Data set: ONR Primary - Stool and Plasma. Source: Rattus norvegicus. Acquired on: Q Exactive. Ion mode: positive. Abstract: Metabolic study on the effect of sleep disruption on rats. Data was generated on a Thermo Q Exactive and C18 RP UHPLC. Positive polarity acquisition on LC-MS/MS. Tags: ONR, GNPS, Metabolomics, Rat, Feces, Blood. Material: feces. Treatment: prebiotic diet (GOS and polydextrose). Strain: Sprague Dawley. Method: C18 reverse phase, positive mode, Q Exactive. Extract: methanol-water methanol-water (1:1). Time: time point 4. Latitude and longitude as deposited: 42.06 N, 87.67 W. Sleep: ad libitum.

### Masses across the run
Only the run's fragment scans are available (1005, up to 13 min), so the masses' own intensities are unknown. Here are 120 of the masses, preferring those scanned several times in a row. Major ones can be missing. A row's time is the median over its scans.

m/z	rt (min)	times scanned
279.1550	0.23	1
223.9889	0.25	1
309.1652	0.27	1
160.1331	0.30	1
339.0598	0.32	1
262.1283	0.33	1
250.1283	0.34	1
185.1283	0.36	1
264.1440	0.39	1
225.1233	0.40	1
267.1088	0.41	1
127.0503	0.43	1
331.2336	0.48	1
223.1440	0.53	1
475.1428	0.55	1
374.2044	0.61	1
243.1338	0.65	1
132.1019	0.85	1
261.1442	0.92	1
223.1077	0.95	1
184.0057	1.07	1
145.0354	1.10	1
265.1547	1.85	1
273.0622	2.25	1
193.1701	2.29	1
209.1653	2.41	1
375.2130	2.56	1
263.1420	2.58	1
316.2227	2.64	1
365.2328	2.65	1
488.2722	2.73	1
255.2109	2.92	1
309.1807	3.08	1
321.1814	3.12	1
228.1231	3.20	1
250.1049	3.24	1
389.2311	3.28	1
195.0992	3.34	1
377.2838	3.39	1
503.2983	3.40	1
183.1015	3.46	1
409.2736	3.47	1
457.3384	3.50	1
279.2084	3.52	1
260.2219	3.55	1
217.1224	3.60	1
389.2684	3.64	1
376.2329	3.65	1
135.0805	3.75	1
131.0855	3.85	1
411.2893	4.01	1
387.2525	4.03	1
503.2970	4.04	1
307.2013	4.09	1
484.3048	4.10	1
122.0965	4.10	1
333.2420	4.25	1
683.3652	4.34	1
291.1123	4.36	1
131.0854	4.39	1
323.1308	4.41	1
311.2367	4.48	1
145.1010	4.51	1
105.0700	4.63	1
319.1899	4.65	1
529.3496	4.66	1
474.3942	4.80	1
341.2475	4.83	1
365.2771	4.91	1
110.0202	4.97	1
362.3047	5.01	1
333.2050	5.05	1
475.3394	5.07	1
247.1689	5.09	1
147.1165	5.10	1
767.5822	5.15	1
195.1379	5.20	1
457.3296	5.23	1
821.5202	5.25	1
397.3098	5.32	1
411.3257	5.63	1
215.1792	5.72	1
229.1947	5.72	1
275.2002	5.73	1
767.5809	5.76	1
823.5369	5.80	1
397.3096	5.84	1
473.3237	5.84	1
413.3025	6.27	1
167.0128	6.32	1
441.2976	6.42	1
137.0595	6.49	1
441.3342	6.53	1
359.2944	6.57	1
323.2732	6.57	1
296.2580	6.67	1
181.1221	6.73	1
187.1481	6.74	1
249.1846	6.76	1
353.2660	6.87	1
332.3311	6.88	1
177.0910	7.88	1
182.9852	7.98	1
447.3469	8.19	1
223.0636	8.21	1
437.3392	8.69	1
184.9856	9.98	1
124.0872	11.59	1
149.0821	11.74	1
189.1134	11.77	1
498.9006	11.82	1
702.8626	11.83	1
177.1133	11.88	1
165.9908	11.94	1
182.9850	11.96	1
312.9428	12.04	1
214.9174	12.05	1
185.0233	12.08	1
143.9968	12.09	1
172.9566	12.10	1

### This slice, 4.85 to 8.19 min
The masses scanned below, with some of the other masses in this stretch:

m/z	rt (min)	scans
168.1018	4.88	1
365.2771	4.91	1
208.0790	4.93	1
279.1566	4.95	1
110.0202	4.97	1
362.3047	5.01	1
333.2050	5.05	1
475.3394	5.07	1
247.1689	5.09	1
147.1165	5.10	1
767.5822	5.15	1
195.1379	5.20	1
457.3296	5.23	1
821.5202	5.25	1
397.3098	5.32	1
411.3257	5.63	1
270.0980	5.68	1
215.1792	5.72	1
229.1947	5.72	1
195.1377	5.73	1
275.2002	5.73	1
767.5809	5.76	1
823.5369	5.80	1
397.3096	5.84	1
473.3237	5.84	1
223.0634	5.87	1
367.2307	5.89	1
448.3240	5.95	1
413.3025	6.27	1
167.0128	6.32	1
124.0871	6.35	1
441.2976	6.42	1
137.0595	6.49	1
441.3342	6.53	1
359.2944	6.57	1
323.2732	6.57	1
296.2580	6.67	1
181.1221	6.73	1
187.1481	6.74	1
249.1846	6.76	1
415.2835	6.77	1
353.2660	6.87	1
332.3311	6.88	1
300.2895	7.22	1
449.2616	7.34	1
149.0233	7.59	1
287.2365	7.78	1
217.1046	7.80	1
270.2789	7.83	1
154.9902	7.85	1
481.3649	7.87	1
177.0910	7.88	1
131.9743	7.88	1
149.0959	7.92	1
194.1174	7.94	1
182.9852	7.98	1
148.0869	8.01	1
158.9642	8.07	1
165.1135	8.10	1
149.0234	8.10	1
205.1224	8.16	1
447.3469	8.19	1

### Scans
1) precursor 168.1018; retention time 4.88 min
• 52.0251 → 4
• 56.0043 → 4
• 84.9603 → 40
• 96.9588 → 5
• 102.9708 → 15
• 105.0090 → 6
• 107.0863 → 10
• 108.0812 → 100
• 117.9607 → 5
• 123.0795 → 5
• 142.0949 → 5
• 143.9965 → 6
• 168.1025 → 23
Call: Ion formula C9H14NO2+; adduct and structure open. This scan alone may not settle the call.
Fragment ions: 107.0863 = C8H11+ loss of CH3NO2; 108.0812 = C7H10N+ loss of C2H4O2; 168.1025 = precursor

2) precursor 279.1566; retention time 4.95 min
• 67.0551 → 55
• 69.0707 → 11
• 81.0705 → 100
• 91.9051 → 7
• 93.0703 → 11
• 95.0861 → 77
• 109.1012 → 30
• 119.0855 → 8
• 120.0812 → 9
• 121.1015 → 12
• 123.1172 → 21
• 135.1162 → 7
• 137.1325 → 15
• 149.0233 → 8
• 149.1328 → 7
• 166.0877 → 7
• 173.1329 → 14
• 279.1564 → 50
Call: Ion formula probably C14H24NaO4+.
Fragment ions: 67.0551 = C5H7+; 69.0707 = C5H9+; 81.0705 = C6H9+; 93.0703 = C7H9+; 95.0861 = C7H11+; 109.1012 = C8H13+; 119.0855 = C9H11+; 121.1015 = C9H13+; 123.1172 = C9H15+; 135.1162 = C10H15+; 137.1325 = C10H17+; 149.1328 = C11H17+; 173.1329 = C13H17+; 279.1564 = precursor

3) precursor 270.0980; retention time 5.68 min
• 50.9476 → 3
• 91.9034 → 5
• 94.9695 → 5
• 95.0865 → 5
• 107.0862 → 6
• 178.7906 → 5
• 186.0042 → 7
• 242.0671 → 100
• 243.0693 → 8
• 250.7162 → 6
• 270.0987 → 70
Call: Ranked ion formulas (unconfirmed): C12H16NO6+ 0.25. Losses from the precursor: C2H4 to 242.0671. Fragments with one fitting formula: 107.0862 C8H11+.

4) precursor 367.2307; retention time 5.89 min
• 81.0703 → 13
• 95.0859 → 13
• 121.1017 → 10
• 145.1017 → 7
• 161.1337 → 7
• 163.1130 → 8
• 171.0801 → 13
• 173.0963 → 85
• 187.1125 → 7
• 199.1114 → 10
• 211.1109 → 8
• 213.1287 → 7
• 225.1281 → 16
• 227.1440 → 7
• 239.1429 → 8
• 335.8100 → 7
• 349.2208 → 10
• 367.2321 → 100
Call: Ranked ion formulas (unconfirmed): C21H35O3S+ 0.16. Losses from the precursor: H2O to 349.2208. Fragments with one fitting formula: 145.1017 C11H13+, 121.1017 C9H13+, 95.0859 C7H11+, 81.0703 C6H9+.

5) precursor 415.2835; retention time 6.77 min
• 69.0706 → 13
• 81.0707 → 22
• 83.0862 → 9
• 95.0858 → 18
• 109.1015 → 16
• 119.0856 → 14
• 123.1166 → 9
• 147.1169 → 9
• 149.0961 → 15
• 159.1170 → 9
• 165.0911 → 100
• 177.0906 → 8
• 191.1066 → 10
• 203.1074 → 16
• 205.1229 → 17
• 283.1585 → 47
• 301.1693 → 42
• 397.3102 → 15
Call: Ion formula probably C26H39O4+. This scan alone may not settle the call.
Candidates for C26H38O4 [M+H]+, with the chance of each: 11'-Carboxy-alpha-tocotrienol, CC(=CCCC1(C)CCc2c(C)c(O)c(C)c(C)c2O1)CCC=C(C)CCC(=O)O 0.18; COC(=O)C1=C(C)C(C)(CC=C(C)CCC=C(C)CCC=C(C)C)C(=O)C(C)=C1O 0.05; other 0.77
Fragment ions: 69.0706 = C5H9+; 81.0707 = C6H9+; 83.0862 = C6H11+; 95.0858 = C7H11+; 109.1015 = C8H13+; 119.0856 = C9H11+; 123.1166 = C9H15+; 147.1169 = C11H15+; 149.0961 = C10H13O+; 159.1170 = C12H15+; 165.0911 = C10H13O2+; 177.0906 = C11H13O2+; 191.1066 = C12H15O2+; 203.1074 = C13H15O2+; 205.1229 = C13H17O2+

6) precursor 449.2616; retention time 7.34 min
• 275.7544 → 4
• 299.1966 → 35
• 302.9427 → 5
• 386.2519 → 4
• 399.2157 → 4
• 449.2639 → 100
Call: Ranked ion formulas (unconfirmed): C22H38N2NaO6+ 0.12.

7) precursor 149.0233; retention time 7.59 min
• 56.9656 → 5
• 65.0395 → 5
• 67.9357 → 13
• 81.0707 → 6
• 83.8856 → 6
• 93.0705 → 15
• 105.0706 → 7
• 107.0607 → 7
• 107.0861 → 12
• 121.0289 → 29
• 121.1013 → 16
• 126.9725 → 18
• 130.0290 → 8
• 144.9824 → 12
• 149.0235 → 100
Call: Ion formula probably C8H5O3+.

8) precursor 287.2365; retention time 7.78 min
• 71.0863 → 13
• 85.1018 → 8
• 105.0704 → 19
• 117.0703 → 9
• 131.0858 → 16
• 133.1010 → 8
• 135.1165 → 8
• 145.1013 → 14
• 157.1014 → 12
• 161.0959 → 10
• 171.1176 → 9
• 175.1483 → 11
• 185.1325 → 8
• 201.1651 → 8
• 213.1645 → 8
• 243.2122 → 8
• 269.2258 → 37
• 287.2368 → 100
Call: Ion formula C20H31O+; adduct and structure open.
Fragment ions: 71.0863 = C5H11+; 85.1018 = C6H13+; 105.0704 = C8H9+; 117.0703 = C9H9+; 131.0858 = C10H11+; 133.1010 = C10H13+; 135.1165 = C10H15+; 145.1013 = C11H13+; 157.1014 = C12H13+; 161.0959 = C11H13O+; 171.1176 = C13H15+; 175.1483 = C13H19+; 185.1325 = C14H17+; 201.1651 = C15H21+ loss of C5H10O; 213.1645 = C16H21+ loss of C4H10O; 243.2122 = C18H27+ loss of C2H4O; 287.2368 = precursor

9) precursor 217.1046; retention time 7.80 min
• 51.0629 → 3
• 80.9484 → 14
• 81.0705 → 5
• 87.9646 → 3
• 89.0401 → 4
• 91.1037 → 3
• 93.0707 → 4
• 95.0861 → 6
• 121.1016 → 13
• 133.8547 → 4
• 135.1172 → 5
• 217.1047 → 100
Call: Likely inorganic or metal-containing ion. This scan alone may not settle the call.

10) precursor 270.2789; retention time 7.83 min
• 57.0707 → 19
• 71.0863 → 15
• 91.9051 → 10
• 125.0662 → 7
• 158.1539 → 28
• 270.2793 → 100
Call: Ion C17H36NO+, likely [M+H]+ of C17H35NO; structure open.
Candidates for C17H35NO [M+H]+, with the chance of each: 7-methyl-N-octyloctanamide, CCCCCCCCNC(=O)CCCCCC(C)C 0.23; Capsi-amide, CC(=O)NCCCCCCCCCCCCC(C)C 0.07; N-octylnonanamide, CCCCCCCCNC(=O)CCCCCCCC 0.05; other 0.65
Fragment ions: 57.0707 = C4H9+; 71.0863 = C5H11+; 158.1539 = C9H20NO+; 270.2793 = precursor

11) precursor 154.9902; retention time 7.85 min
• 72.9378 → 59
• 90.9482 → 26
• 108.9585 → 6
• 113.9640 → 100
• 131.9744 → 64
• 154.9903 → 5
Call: Likely inorganic or metal-containing ion.

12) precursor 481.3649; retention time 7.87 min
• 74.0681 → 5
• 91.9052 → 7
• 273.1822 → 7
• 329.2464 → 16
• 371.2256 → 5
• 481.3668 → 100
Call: Ion formula probably C30H50NaO3+. This scan alone may not settle the call.
Fragment ions: 273.1822 = C16H26NaO2+; 329.2464 = C20H34NaO2+; 481.3668 = precursor

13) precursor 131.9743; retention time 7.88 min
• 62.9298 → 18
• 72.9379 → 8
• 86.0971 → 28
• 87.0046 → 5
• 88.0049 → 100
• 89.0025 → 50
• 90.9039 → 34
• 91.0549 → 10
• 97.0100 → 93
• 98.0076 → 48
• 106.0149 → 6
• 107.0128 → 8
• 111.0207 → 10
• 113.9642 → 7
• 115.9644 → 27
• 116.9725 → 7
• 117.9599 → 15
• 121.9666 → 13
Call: Unknown.

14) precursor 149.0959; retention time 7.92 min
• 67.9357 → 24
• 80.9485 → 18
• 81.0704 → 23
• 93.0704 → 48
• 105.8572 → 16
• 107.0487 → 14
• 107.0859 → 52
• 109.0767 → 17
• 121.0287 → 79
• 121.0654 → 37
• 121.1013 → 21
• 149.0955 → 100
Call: Ion formula C10H13O+; adduct and structure open.
Candidates for C10H12O [M+H]+, with the chance of each: 3,4-dimethylbicyclo[3.2.1]octa-3,6-dien-2-one, CC1=C(C)C2C=CC(C2)C1=O 0.07; 1-(cyclohexen-1-yl)buta-2,3-dien-1-one, C=C=CC(=O)C1=CCCCC1 0.07; (3-methyl-2-prop-2-enylcyclopent-2-en-1-ylidene)methanone, C=CCC1=C(C)CCC1=C=O 0.07; other 0.79
Fragment ions: 81.0704 = C6H9+ loss of C4H4O; 93.0704 = C7H9+ loss of C3H4O; 107.0487 = C7H7O+ loss of C3H6; 107.0859 = C8H11+ loss of C2H2O; 121.0654 = C8H9O+ loss of C2H4; 121.1013 = C9H13+ loss of CO; 149.0955 = precursor

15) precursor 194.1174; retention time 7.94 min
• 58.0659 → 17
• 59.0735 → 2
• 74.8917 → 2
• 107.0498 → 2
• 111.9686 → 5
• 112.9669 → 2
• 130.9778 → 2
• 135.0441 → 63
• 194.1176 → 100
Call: [M]+ of C11H16NO2; best candidate, uncertain: (4-carboxyphenyl)methyl-trimethylazanium, C[N+](C)(C)Cc1ccc(C(=O)O)cc1.
Candidates for C11H16NO2 [M]+, with the chance of each: (4-carboxyphenyl)methyl-trimethylazanium, C[N+](C)(C)Cc1ccc(C(=O)O)cc1 0.58; (3-carboxyphenyl)methyl-trimethylazanium, C[N+](C)(C)Cc1cccc(C(=O)O)c1 0.06; other 0.36
Fragment ions: 58.0659 = C3H8N+; 135.0441 = C8H7O2+ loss of C3H9N; 194.1176 = precursor

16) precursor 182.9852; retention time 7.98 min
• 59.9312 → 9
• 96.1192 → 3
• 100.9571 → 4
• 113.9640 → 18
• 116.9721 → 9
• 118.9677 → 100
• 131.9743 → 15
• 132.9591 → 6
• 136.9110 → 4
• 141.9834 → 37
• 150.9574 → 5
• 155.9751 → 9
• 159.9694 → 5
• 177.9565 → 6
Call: Likely inorganic or metal-containing ion.

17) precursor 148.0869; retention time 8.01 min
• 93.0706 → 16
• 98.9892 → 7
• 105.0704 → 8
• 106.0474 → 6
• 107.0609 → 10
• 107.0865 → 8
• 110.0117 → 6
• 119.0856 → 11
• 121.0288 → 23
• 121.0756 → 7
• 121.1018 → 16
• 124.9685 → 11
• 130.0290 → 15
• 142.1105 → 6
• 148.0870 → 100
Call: Ion formula probably C8H10N3+.

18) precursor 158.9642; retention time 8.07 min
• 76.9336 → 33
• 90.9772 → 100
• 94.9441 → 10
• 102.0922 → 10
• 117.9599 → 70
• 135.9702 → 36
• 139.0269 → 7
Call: Likely salt cluster ion.

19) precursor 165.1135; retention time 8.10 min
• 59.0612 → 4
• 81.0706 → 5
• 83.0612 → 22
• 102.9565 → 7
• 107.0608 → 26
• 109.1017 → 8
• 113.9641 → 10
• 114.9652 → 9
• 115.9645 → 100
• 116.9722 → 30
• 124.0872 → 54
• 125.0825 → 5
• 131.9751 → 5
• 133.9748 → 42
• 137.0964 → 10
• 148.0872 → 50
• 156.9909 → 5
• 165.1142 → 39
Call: Ion formula probably C8H13N4+.

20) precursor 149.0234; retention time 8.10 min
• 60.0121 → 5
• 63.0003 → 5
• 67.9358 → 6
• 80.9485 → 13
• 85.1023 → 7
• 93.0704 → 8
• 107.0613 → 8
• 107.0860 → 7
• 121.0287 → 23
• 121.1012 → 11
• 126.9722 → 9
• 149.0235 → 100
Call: Ion formula probably C8H5O3+.

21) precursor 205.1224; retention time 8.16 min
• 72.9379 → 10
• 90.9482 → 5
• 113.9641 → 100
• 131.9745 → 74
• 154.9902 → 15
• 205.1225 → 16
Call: Likely inorganic or metal-containing ion.

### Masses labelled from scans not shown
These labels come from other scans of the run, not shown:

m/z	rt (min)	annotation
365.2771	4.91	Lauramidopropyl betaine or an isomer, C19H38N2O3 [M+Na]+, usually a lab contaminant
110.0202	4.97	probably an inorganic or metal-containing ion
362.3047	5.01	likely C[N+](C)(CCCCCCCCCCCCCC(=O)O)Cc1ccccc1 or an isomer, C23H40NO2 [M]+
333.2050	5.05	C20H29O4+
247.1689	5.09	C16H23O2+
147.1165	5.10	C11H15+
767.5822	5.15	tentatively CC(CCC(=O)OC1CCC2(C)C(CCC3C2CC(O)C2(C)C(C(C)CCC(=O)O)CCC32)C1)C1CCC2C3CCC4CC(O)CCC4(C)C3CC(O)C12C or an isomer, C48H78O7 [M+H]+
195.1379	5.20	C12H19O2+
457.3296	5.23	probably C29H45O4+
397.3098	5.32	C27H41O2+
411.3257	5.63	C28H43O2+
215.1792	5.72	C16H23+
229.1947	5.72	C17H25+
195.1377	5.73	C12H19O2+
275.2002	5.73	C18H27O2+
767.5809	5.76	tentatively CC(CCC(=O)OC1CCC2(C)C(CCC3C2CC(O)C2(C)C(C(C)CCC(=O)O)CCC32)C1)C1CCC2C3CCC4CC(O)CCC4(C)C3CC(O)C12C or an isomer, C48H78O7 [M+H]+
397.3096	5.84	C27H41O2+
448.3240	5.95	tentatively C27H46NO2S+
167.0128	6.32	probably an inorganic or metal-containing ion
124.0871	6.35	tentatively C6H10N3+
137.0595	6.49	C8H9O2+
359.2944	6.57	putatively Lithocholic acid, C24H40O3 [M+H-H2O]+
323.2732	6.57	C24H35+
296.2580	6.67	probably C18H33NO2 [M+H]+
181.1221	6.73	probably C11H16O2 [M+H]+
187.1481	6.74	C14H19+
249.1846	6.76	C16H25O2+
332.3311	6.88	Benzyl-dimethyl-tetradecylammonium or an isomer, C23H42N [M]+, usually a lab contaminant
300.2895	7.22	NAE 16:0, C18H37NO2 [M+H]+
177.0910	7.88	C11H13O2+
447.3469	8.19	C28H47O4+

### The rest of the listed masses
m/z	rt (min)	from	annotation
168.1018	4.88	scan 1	probably C9H14NO2+
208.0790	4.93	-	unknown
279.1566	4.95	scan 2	tentatively C14H24NaO4+
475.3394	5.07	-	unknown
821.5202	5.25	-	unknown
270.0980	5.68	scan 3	unknown
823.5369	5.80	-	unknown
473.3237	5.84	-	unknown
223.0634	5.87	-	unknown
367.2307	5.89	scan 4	unknown
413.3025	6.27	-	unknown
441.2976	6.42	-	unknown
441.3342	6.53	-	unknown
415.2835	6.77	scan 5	tentatively C26H39O4+
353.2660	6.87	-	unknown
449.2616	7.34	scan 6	unknown
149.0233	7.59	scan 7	tentatively C8H5O3+
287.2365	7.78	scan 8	C20H31O+
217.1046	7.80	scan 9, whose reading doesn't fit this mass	unknown
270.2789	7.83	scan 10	probably C17H35NO [M+H]+
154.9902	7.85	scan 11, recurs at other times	probably an inorganic or metal-containing ion (perhaps background, or a peak's tail)
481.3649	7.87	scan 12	tentatively C30H50NaO3+
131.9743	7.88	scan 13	unknown
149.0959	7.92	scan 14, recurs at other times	C10H13O+ (perhaps background, or a peak's tail)
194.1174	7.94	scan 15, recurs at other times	tentatively (4-carboxyphenyl)methyl-trimethylazanium, C11H16NO2 [M]+, usually a lab contaminant (perhaps background, or a peak's tail)
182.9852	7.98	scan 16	probably an inorganic or metal-containing ion
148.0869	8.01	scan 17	tentatively C8H10N3+
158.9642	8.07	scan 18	probably a salt cluster ion
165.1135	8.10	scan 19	tentatively C8H13N4+
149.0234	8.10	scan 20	tentatively C8H5O3+
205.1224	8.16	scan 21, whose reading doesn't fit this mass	unknown